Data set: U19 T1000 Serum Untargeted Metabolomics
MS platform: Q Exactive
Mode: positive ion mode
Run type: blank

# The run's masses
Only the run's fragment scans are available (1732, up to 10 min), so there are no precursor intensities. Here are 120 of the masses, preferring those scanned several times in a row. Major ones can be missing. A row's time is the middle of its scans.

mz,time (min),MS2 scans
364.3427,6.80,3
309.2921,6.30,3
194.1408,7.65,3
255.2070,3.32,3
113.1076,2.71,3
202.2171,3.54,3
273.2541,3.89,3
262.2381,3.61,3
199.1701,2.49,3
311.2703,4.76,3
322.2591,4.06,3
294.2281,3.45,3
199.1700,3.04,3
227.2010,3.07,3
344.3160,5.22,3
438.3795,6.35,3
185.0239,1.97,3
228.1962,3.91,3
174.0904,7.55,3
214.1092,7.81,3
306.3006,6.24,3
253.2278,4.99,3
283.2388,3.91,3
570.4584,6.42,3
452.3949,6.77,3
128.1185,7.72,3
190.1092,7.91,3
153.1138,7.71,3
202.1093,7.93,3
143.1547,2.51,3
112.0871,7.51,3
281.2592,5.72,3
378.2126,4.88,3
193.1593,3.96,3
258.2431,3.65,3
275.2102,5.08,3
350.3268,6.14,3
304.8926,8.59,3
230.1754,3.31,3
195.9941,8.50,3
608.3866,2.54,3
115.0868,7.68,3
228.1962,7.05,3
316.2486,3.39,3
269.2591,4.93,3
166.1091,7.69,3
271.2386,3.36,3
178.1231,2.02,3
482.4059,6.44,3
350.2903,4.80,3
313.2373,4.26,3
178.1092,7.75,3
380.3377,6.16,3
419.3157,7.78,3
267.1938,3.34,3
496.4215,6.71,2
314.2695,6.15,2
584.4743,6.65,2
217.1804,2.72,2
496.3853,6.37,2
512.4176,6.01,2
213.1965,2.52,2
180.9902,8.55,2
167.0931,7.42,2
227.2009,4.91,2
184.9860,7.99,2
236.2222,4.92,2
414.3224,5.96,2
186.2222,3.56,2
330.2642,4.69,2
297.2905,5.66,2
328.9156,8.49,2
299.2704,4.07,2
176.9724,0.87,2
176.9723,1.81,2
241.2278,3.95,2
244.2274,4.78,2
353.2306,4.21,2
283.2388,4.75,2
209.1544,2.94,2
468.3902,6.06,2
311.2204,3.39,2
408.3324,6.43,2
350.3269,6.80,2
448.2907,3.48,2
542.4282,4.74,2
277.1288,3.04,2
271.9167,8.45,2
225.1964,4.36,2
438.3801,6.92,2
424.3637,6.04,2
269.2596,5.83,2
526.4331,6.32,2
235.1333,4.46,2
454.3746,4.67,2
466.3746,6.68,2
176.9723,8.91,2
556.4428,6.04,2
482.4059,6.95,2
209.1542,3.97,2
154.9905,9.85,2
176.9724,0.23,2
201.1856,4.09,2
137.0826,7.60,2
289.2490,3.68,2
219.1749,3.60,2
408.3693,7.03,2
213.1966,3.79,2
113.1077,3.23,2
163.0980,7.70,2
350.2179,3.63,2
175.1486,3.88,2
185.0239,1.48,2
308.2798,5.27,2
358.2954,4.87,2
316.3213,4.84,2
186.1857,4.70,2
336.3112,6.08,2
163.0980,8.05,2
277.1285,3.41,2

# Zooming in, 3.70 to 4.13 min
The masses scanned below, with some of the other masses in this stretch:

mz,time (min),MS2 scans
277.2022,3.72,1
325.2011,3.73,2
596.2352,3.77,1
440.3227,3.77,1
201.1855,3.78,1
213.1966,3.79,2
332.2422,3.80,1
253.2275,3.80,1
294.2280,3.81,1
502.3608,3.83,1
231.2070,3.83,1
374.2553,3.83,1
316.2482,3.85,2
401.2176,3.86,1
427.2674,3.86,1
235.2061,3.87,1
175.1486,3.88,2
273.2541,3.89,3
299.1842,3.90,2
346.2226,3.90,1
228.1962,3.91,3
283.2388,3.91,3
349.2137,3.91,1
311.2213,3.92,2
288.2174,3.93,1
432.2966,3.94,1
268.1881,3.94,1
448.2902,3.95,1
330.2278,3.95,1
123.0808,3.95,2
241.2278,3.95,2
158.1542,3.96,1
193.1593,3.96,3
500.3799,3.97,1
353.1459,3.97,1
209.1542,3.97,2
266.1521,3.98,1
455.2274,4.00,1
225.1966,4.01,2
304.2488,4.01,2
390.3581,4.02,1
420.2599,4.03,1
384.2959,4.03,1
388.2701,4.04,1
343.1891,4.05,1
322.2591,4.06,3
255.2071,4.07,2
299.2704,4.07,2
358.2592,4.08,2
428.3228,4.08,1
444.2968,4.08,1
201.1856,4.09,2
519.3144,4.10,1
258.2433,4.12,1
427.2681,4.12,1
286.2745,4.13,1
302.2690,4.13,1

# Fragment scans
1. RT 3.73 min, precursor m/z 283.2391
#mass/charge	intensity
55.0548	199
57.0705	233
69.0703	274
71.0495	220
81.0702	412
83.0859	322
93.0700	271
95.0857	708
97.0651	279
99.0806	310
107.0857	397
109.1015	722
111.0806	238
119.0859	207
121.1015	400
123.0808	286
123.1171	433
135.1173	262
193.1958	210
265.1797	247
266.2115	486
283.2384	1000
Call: Formula only (level 4): ion C16H31N2O2+; adduct uncertain.
Peaks: 55.0548 C4H7+ | 57.0705 C4H9+ | 69.0703 C5H9+ | 71.0495 C4H7O+ | 81.0702 C6H9+ | 83.0859 C6H11+ | 93.0700 C7H9+ (loss of C9H22N2O2) | 95.0857 C7H11+ (loss of C9H20N2O2) | 97.0651 C6H9O+ (loss of C10H22N2O) | 99.0806 C6H11O+ (loss of C10H20N2O) | 107.0857 C8H11+ (loss of C8H20N2O2) | 109.1015 C8H13+ (loss of C8H18N2O2) | 111.0806 C7H11O+ (loss of C9H20N2O) | 119.0859 C9H11+ | 123.0808 C8H11O+ (loss of C8H20N2O) | 135.1173 C10H15+ (loss of C6H16N2O2) | 193.1958 C14H25+ (loss of C2H6N2O2) | 266.2115 C16H28NO2+ (loss of NH3) | 283.2384 precursor

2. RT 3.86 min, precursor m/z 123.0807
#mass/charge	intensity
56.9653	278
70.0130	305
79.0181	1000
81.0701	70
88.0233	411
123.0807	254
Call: Ion C8H11O+, likely [M+H]+ of C8H10O; structure open.
Peaks: 79.0181 C5H3O+ (loss of C3H8) | 81.0701 C6H9+ (loss of C2H2O) | 123.0807 precursor

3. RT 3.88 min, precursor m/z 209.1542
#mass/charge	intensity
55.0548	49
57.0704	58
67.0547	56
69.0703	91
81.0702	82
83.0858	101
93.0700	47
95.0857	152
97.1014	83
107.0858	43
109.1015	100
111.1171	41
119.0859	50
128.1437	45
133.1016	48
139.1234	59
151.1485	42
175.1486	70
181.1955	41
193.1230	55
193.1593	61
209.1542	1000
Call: Low-mass fragments fit 151.1485 C11H19+, 139.1234 C8H15N2+, 133.1016 C10H13+, 128.1437 C8H18N+, 119.0859 C9H11+, 111.1171 C8H15+, 109.1015 C8H13+, 107.0858 C8H11+, 97.1014 C7H13+, 95.0857 C7H11+, 93.0700 C7H9+, 83.0858 C6H11+, 81.0702 C6H9+, 69.0703 C5H9+, 67.0547 C5H7+, 57.0704 C4H9+, 55.0548 C4H7+. Formula: undetermined. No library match.

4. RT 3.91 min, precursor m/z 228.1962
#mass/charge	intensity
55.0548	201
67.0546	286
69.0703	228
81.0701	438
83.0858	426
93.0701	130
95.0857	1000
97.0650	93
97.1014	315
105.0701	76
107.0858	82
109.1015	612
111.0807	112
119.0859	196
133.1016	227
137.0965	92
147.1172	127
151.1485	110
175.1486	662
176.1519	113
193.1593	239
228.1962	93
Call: The ion is C13H26NO2+.
Peaks: 55.0548 C4H7+ (loss of C9H19NO2) | 67.0546 C5H7+ (loss of C8H19NO2) | 69.0703 C5H9+ (loss of C8H17NO2) | 81.0701 C6H9+ (loss of C7H17NO2) | 83.0858 C6H11+ (loss of C7H15NO2) | 93.0701 C7H9+ | 95.0857 C7H11+ (loss of C6H15NO2) | 97.0650 C6H9O+ (loss of C7H17NO) | 97.1014 C7H13+ (loss of C6H13NO2) | 105.0701 C8H9+ | 107.0858 C8H11+ | 109.1015 C8H13+ (loss of C5H13NO2) | 111.0807 C7H11O+ (loss of C6H15NO) | 119.0859 C9H11+ | 133.1016 C10H13+ | 147.1172 C11H15+ | 151.1485 C11H19+ (loss of C2H7NO2) | 175.1486 C13H19+ (loss of 2 H2O + NH3) | 193.1593 C13H21O+ (loss of H2O + NH3) | 228.1962 precursor

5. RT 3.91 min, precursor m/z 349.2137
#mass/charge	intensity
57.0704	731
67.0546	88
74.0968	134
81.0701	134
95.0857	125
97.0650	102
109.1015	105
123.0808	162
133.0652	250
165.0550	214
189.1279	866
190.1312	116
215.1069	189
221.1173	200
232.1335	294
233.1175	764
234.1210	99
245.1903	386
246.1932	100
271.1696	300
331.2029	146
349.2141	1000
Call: Ion C19H29N2O4+, likely [M+H]+ of C19H28N2O4; structure open.
Peaks: 57.0704 C4H9+ | 67.0546 C5H7+ | 74.0968 C4H12N+ | 81.0701 C6H9+ | 95.0857 C7H11+ | 97.0650 C6H9O+ | 109.1015 C8H13+ | 123.0808 C8H11O+ | 133.0652 C9H9O+ | 165.0550 C9H9O3+ (loss of C10H20N2O) | 189.1279 C13H17O+ (loss of C6H12N2O3) | 215.1069 C14H15O2+ (loss of C5H14N2O2) | 221.1173 C13H17O3+ (loss of C6H12N2O) | 232.1335 C14H18NO2+ (loss of C5H11NO2) | 233.1175 C14H17O3+ (loss of C5H12N2O) | 245.1903 C17H25O+ (loss of C2H4N2O3) | 271.1696 C18H23O2+ (loss of CH6N2O2) | 331.2029 C19H27N2O3+ (loss of H2O) | 349.2141 precursor

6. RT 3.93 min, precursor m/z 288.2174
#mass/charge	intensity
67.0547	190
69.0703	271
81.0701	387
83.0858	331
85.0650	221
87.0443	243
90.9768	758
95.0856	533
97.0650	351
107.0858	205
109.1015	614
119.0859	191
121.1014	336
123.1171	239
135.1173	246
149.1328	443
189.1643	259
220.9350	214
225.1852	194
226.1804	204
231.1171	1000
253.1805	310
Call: The ion is C15H30NO4+.
Peaks: 67.0547 C5H7+ | 69.0703 C5H9+ | 81.0701 C6H9+ | 83.0858 C6H11+ | 85.0650 C5H9O+ | 87.0443 C4H7O2+ | 95.0856 C7H11+ (loss of C8H19NO4) | 97.0650 C6H9O+ (loss of C9H21NO3) | 107.0858 C8H11+ | 109.1015 C8H13+ (loss of C7H17NO4) | 119.0859 C9H11+ | 135.1173 C10H15+ | 149.1328 C11H17+ | 189.1643 C14H21+ | 225.1852 C14H25O2+ (loss of CH5NO2) | 226.1804 C13H24NO2+ (loss of C2H6O2) | 253.1805 C15H25O3+ (loss of H2O + NH3)

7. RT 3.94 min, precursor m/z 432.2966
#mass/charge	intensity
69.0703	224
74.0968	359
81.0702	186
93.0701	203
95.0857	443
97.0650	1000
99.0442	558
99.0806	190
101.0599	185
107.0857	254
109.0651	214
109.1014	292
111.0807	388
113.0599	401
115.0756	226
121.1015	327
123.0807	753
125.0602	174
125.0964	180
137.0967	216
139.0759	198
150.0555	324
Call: The ion is C22H42NO7+.
Peaks: 69.0703 C5H9+ | 81.0702 C6H9+ | 93.0701 C7H9+ | 95.0857 C7H11+ | 97.0650 C6H9O+ | 99.0442 C5H7O2+ | 99.0806 C6H11O+ | 101.0599 C5H9O2+ | 107.0857 C8H11+ | 109.0651 C7H9O+ | 109.1014 C8H13+ | 111.0807 C7H11O+ | 113.0599 C6H9O2+ | 115.0756 C6H11O2+ | 123.0807 C8H11O+ | 125.0602 C7H9O2+ | 125.0964 C8H13O+ | 137.0967 C9H13O+ | 139.0759 C8H11O2+ | 150.0555 C8H8NO2+

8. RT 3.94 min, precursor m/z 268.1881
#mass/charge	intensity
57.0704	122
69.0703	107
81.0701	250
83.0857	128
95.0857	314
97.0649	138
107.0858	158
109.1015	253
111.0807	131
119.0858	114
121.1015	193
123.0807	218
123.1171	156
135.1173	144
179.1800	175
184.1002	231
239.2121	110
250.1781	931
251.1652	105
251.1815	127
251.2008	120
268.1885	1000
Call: Precursor loses H2O to 250.1781. Low-mass fragments fit 83.0857 C6H11+, 69.0703 C5H9+, 57.0704 C4H9+. Candidate ion formulas, none certain: C13H27NNaO3+ 0.18. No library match.

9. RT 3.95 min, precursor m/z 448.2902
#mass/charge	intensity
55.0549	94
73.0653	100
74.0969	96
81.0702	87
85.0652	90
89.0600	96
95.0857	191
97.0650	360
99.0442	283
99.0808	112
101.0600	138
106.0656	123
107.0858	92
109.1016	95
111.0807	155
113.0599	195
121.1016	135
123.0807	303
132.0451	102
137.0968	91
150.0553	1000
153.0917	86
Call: The ion is C22H42NO8+.
Peaks: 55.0549 C4H7+ | 73.0653 C4H9O+ | 81.0702 C6H9+ | 85.0652 C5H9O+ | 89.0600 C4H9O2+ | 95.0857 C7H11+ | 97.0650 C6H9O+ | 99.0442 C5H7O2+ | 99.0808 C6H11O+ | 101.0600 C5H9O2+ | 107.0858 C8H11+ | 109.1016 C8H13+ | 111.0807 C7H11O+ | 113.0599 C6H9O2+ | 123.0807 C8H11O+ | 137.0968 C9H13O+ | 150.0553 C8H8NO2+ | 153.0917 C9H13O2+

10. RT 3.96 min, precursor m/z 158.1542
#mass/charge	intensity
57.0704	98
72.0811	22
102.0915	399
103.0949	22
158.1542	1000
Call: Ion C9H20NO+, likely [M+H]+ of C9H19NO; structure open.
Peaks: 57.0704 C4H9+ (loss of C5H11NO) | 72.0811 C4H10N+ (loss of C5H10O) | 102.0915 C5H12NO+ (loss of C4H8) | 158.1542 precursor

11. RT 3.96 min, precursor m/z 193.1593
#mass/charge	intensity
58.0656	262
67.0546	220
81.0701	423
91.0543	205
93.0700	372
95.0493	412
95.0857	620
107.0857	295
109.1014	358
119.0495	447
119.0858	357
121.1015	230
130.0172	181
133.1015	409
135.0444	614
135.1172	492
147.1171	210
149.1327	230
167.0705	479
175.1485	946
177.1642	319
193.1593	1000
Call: The ion is C13H21O+. Likely class: Prenol lipids. Possibly formed in the source.
Peaks: 67.0546 C5H7+ (loss of C8H14O) | 81.0701 C6H9+ (loss of C7H12O) | 91.0543 C7H7+ (loss of C6H14O) | 93.0700 C7H9+ (loss of C6H12O) | 95.0493 C6H7O+ (loss of C7H14) | 95.0857 C7H11+ (loss of C6H10O) | 107.0857 C8H11+ (loss of C5H10O) | 109.1014 C8H13+ (loss of C5H8O) | 119.0858 C9H11+ (loss of C4H10O) | 133.1015 C10H13+ (loss of C3H8O) | 135.1172 C10H15+ (loss of C3H6O) | 147.1171 C11H15+ (loss of C2H6O) | 149.1327 C11H17+ (loss of C2H4O) | 175.1485 C13H19+ (loss of H2O) | 193.1593 precursor

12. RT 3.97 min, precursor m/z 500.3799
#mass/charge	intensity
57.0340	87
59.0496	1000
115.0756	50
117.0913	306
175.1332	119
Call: Likely PPG (8), CC(O)COC(C)COC(C)COC(C)COC(C)COC(C)COC(C)COC(C)CO (C24H50O9, [M+NH4]+). Likely class: Organooxygen compounds.
Ranked candidates for C24H50O9 [M+NH4]+: PPG (8), CC(O)COC(C)COC(C)COC(C)COC(C)COC(C)COC(C)COC(C)CO, p=72% | CC(O)COC(C)COC(C)COC(C)COCC(C)OCC(C)OCC(C)OCC(C)O, p=6% | not listed, p=22%
Peaks: 57.0340 C3H5O+ | 59.0496 C3H7O+ | 115.0756 C6H11O2+ | 117.0913 C6H13O2+ | 175.1332 C9H19O3+

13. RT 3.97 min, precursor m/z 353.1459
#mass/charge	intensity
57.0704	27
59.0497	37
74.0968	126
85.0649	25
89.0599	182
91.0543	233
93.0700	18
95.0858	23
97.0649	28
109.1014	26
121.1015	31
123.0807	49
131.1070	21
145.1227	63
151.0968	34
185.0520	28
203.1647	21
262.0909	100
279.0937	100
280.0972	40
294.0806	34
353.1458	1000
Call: The ion is C25H22P+.

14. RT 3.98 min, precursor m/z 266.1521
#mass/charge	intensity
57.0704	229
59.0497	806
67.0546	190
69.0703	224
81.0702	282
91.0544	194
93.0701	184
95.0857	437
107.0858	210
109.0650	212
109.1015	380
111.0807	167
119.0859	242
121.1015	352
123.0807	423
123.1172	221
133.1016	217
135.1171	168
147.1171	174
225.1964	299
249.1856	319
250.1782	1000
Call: Low-mass fragments fit 147.1171 C11H15+, 135.1171 C10H15+, 133.1016 C10H13+, 123.0807 C8H11O+, 119.0859 C9H11+, 111.0807 C7H11O+, 109.1015 C8H13+, 109.0650 C7H9O+, 107.0858 C8H11+, 95.0857 C7H11+, 93.0701 C7H9+, 91.0544 C7H7+, 81.0702 C6H9+, 69.0703 C5H9+, 67.0546 C5H7+, 59.0497 C3H7O+, 57.0704 C4H9+. Formula: undetermined. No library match.

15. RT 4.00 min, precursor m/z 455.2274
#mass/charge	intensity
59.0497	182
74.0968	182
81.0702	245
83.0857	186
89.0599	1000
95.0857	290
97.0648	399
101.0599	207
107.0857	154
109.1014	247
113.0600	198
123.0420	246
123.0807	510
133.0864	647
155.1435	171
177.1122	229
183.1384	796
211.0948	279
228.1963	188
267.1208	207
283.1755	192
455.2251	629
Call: Low-mass fragments fit 155.1435 C10H19O+, 133.0864 C6H13O3+, 123.0807 C8H11O+, 113.0600 C6H9O2+, 109.1014 C8H13+, 107.0857 C8H11+, 101.0599 C5H9O2+, 97.0648 C6H9O+, 95.0857 C7H11+, 89.0599 C4H9O2+, 83.0857 C6H11+, 81.0702 C6H9+, 74.0968 C4H12N+, 59.0497 C3H7O+. Formula: undetermined. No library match.

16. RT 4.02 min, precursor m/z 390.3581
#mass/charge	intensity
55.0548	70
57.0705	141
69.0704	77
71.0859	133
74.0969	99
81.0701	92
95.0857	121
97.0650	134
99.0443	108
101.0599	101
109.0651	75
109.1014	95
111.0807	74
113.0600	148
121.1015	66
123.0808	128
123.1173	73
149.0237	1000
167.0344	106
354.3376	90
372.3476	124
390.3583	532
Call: Best ion formula, uncertain: C22H48NO4+.
Peaks: 55.0548 C4H7+ | 57.0705 C4H9+ | 69.0704 C5H9+ | 71.0859 C5H11+ | 81.0701 C6H9+ | 95.0857 C7H11+ | 97.0650 C6H9O+ | 99.0443 C5H7O2+ | 101.0599 C5H9O2+ | 109.0651 C7H9O+ | 109.1014 C8H13+ | 111.0807 C7H11O+ | 113.0600 C6H9O2+ | 123.0808 C8H11O+ | 354.3376 C22H44NO2+ (loss of 2 H2O) | 372.3476 C22H46NO3+ (loss of H2O) | 390.3583 precursor

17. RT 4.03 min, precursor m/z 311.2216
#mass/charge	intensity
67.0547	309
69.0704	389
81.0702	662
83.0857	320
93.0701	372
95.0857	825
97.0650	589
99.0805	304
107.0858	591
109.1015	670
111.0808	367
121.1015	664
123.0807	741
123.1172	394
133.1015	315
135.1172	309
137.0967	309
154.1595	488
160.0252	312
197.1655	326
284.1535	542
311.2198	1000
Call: Low-mass fragments fit 154.1595 C10H20N+, 137.0967 C9H13O+, 135.1172 C10H15+, 133.1015 C10H13+, 123.0807 C8H11O+, 111.0808 C7H11O+, 109.1015 C8H13+, 107.0858 C8H11+, 99.0805 C6H11O+, 97.0650 C6H9O+, 95.0857 C7H11+, 93.0701 C7H9+, 83.0857 C6H11+, 81.0702 C6H9+, 69.0704 C5H9+, 67.0547 C5H7+. Formula: undetermined. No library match.

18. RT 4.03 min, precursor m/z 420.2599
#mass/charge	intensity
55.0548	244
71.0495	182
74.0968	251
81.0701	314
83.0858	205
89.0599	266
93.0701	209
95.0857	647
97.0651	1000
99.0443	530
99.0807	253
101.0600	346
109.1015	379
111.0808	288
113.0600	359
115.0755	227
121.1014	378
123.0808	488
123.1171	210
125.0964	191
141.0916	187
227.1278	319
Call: The ion is C20H38NO8+.
Peaks: 55.0548 C4H7+ | 71.0495 C4H7O+ | 81.0701 C6H9+ | 83.0858 C6H11+ | 89.0599 C4H9O2+ | 93.0701 C7H9+ | 95.0857 C7H11+ | 97.0651 C6H9O+ | 99.0443 C5H7O2+ | 99.0807 C6H11O+ | 101.0600 C5H9O2+ | 109.1015 C8H13+ | 111.0808 C7H11O+ | 113.0600 C6H9O2+ | 115.0755 C6H11O2+ | 123.0808 C8H11O+ | 125.0964 C8H13O+ | 141.0916 C8H13O2+ | 227.1278 C12H19O4+ (loss of C8H19NO4)

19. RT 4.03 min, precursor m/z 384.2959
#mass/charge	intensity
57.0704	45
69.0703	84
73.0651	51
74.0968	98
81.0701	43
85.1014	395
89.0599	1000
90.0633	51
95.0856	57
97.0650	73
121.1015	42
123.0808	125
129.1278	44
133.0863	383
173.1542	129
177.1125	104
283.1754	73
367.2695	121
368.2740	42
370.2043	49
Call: Ion C18H42NO7+, likely [M+NH4]+ of C18H38O7; structure open. Likely class: Organooxygen compounds.
Ranked candidates for C18H38O7 [M+NH4]+: CCCCCCOCCOCCOCCOCCOCCOCCO, p=16% | CCC(C)CCOCCOCCOCCOCCOCCOCCO, p=10% | CC(C)CCCOCCOCCOCCOCCOCCOCCO (in silico), p=4% | not listed, p=70%
Peaks: 57.0704 C4H9+ | 69.0703 C5H9+ | 73.0651 C4H9O+ | 81.0701 C6H9+ | 85.1014 C6H13+ | 89.0599 C4H9O2+ | 95.0856 C7H11+ | 97.0650 C6H9O+ | 123.0808 C8H11O+ | 129.1278 C8H17O+ | 133.0863 C6H13O3+ | 173.1542 C10H21O2+ | 177.1125 C8H17O4+ | 283.1754 C12H27O7+ (loss of C6H15N) | 367.2695 C18H39O7+ (loss of NH3)

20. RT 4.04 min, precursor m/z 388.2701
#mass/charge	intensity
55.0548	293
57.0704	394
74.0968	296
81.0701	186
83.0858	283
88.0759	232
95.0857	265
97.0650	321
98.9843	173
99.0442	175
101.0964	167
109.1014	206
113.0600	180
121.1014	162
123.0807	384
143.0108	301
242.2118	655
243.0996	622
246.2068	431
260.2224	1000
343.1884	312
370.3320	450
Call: Best ion formula, uncertain: C20H38NO6+.
Peaks: 55.0548 C4H7+ | 57.0704 C4H9+ | 81.0701 C6H9+ | 83.0858 C6H11+ | 95.0857 C7H11+ | 97.0650 C6H9O+ | 99.0442 C5H7O2+ | 101.0964 C6H13O+ | 109.1014 C8H13+ | 113.0600 C6H9O2+ | 123.0807 C8H11O+ | 242.2118 C14H28NO2+ (loss of C6H10O4) | 246.2068 C13H28NO3+ (loss of C7H10O3) | 260.2224 C14H30NO3+ (loss of C6H8O3)

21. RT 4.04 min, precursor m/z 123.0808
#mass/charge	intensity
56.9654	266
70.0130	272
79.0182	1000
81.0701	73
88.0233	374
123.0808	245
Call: Ion C8H11O+, likely [M+H]+ of C8H10O; structure open.
Peaks: 79.0182 C5H3O+ (loss of C3H8) | 81.0701 C6H9+ (loss of C2H2O) | 123.0808 precursor

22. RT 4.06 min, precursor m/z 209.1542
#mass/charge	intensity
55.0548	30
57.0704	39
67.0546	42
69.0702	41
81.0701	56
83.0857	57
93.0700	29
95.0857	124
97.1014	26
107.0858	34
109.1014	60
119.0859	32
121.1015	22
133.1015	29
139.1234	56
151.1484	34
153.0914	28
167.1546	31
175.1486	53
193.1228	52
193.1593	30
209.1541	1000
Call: Ion C13H21O2+, likely [M+H]+ of C13H20O2; structure open.
Peaks: 55.0548 C4H7+ (loss of C9H14O2) | 57.0704 C4H9+ (loss of C9H12O2) | 67.0546 C5H7+ (loss of C8H14O2) | 69.0702 C5H9+ (loss of C8H12O2) | 81.0701 C6H9+ (loss of C7H12O2) | 83.0857 C6H11+ (loss of C7H10O2) | 93.0700 C7H9+ (loss of C6H12O2) | 95.0857 C7H11+ (loss of C6H10O2) | 97.1014 C7H13+ (loss of C6H8O2) | 107.0858 C8H11+ (loss of C5H10O2) | 109.1014 C8H13+ (loss of C5H8O2) | 119.0859 C9H11+ (loss of C4H10O2) | 133.1015 C10H13+ (loss of C3H8O2) | 151.1484 C11H19+ (loss of C2H2O2) | 153.0914 C9H13O2+ (loss of C4H8) | 193.1228 C12H17O2+ (loss of CH4) | 209.1541 precursor

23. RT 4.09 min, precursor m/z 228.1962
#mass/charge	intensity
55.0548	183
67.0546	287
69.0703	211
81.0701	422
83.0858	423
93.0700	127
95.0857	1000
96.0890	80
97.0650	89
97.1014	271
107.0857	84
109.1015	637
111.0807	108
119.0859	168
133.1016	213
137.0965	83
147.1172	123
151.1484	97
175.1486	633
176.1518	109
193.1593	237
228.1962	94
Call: The ion is C13H26NO2+. Likely class: Fatty Acyls.
Peaks: 55.0548 C4H7+ (loss of C9H19NO2) | 67.0546 C5H7+ (loss of C8H19NO2) | 69.0703 C5H9+ (loss of C8H17NO2) | 81.0701 C6H9+ (loss of C7H17NO2) | 83.0858 C6H11+ (loss of C7H15NO2) | 93.0700 C7H9+ | 95.0857 C7H11+ (loss of C6H15NO2) | 97.0650 C6H9O+ (loss of C7H17NO) | 97.1014 C7H13+ (loss of C6H13NO2) | 107.0857 C8H11+ | 109.1015 C8H13+ (loss of C5H13NO2) | 111.0807 C7H11O+ (loss of C6H15NO) | 119.0859 C9H11+ | 133.1016 C10H13+ | 147.1172 C11H15+ | 151.1484 C11H19+ (loss of C2H7NO2) | 175.1486 C13H19+ (loss of 2 H2O + NH3) | 193.1593 C13H21O+ (loss of H2O + NH3) | 228.1962 precursor

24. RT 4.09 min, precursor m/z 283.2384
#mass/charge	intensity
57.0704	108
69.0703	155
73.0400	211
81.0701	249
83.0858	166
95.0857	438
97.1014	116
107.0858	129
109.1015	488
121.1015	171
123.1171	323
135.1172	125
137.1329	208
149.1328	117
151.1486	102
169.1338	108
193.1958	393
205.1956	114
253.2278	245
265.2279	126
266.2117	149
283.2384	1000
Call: Ion C16H31N2O2+, likely [M+H]+ of C16H30N2O2; structure open.
Peaks: 57.0704 C4H9+ | 69.0703 C5H9+ | 73.0400 C2H5N2O+ | 81.0701 C6H9+ | 83.0858 C6H11+ | 95.0857 C7H11+ (loss of C9H20N2O2) | 97.1014 C7H13+ (loss of C9H18N2O2) | 107.0858 C8H11+ (loss of C8H20N2O2) | 109.1015 C8H13+ (loss of C8H18N2O2) | 135.1172 C10H15+ (loss of C6H16N2O2) | 137.1329 C10H17+ (loss of C6H14N2O2) | 149.1328 C11H17+ (loss of C5H14N2O2) | 151.1486 C11H19+ (loss of C5H12N2O2) | 169.1338 C9H17N2O+ (loss of C7H14O) | 193.1958 C14H25+ (loss of C2H6N2O2) | 205.1956 C15H25+ (loss of CH6N2O2) | 253.2278 C15H29N2O+ (loss of CH2O) | 265.2279 C16H29N2O+ (loss of H2O) | 266.2117 C16H28NO2+ (loss of NH3) | 283.2384 precursor

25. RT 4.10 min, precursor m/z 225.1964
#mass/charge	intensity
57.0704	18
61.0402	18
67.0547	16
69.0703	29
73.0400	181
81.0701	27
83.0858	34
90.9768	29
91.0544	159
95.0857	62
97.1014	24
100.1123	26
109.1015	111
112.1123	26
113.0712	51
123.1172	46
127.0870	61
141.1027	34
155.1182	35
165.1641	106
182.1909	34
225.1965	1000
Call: Ion C13H25N2O+, likely [M+H]+ of C13H24N2O; structure open.
Peaks: 57.0704 C4H9+ (loss of C9H16N2O) | 67.0547 C5H7+ (loss of C8H18N2O) | 69.0703 C5H9+ (loss of C8H16N2O) | 73.0400 C2H5N2O+ (loss of C11H20) | 81.0701 C6H9+ (loss of C7H16N2O) | 83.0858 C6H11+ (loss of C7H14N2O) | 91.0544 C7H7+ | 95.0857 C7H11+ (loss of C6H14N2O) | 97.1014 C7H13+ (loss of C6H12N2O) | 100.1123 C6H14N+ (loss of C7H11NO) | 109.1015 C8H13+ (loss of C5H12N2O) | 112.1123 C7H14N+ (loss of C6H11NO) | 113.0712 C5H9N2O+ (loss of C8H16) | 127.0870 C6H11N2O+ (loss of C7H14) | 141.1027 C7H13N2O+ (loss of C6H12) | 155.1182 C8H15N2O+ (loss of C5H10) | 165.1641 C12H21+ (loss of CH4N2O) | 182.1909 C12H24N+ (loss of HNCO) | 225.1965 precursor

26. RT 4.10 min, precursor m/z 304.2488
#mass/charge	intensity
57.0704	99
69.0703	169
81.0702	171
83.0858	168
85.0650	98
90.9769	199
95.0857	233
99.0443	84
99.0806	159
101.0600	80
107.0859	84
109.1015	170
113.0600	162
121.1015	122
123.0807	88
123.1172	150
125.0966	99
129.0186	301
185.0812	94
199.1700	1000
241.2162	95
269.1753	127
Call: Ion C16H34NO4+, likely [M+NH4]+ of C16H30O4; structure open.
Peaks: 57.0704 C4H9+ | 69.0703 C5H9+ | 81.0702 C6H9+ | 83.0858 C6H11+ | 85.0650 C5H9O+ | 95.0857 C7H11+ | 99.0443 C5H7O2+ | 99.0806 C6H11O+ | 101.0600 C5H9O2+ | 107.0859 C8H11+ | 109.1015 C8H13+ | 113.0600 C6H9O2+ | 123.0807 C8H11O+ | 125.0966 C8H13O+ | 199.1700 C12H23O2+ (loss of C4H11NO2) | 241.2162 C15H29O2+ (loss of CH5NO2)

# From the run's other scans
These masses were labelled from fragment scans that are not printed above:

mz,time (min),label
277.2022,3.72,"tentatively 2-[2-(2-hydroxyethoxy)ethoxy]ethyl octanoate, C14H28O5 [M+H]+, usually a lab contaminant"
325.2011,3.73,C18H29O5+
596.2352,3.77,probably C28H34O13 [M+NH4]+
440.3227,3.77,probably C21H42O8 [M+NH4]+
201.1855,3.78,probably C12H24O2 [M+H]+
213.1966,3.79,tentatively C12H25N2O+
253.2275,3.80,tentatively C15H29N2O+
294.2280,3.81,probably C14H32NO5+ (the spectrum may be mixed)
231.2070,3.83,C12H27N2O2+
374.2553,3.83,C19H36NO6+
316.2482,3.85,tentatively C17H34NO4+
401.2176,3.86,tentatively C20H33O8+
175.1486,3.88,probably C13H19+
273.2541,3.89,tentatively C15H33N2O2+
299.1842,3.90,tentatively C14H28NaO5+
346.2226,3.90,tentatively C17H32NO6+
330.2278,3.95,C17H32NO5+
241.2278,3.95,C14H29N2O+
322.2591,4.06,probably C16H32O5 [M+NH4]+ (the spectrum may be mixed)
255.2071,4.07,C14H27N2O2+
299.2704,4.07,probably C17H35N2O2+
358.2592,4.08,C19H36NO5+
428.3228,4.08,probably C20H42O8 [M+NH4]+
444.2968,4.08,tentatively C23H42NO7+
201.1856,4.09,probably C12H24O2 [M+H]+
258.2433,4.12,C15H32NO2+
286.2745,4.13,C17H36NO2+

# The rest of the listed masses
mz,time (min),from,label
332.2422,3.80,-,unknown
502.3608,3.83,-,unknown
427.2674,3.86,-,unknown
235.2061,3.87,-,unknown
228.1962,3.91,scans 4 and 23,C13H26NO2+
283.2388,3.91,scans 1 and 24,probably C16H30N2O2 [M+H]+
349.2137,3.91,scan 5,probably C19H28N2O4 [M+H]+
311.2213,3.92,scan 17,unknown
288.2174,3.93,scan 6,C15H30NO4+
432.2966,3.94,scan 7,C22H42NO7+
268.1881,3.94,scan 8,unknown
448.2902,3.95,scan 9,C22H42NO8+
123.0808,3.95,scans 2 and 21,probably C8H10O [M+H]+
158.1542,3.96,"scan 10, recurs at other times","probably C9H19NO [M+H]+ (perhaps background, or a peak's tail)"
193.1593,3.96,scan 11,C13H21O+
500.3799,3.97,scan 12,"likely PPG (8), C24H50O9 [M+NH4]+, usually a lab contaminant"
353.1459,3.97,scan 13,probably C25H22P+
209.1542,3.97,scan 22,probably C13H20O2 [M+H]+
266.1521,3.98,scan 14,unknown
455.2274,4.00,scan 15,unknown
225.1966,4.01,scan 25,probably C13H24N2O [M+H]+
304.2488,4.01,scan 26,probably C16H30O4 [M+NH4]+
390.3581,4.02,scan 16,tentatively C22H48NO4+
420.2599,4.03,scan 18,C20H38NO8+
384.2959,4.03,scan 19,probably C18H38O7 [M+NH4]+
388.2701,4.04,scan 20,tentatively C20H38NO6+
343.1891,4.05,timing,probably [M+K]+ of the molecule that gives 322.2591 (C16H32O5)
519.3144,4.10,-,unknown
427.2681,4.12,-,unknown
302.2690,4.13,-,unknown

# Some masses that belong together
- At 4.06 min, 2 masses probably come from one molecule, C16H32O5: 322.2591 [M+NH4]+ and 343.1891 [M+K]+.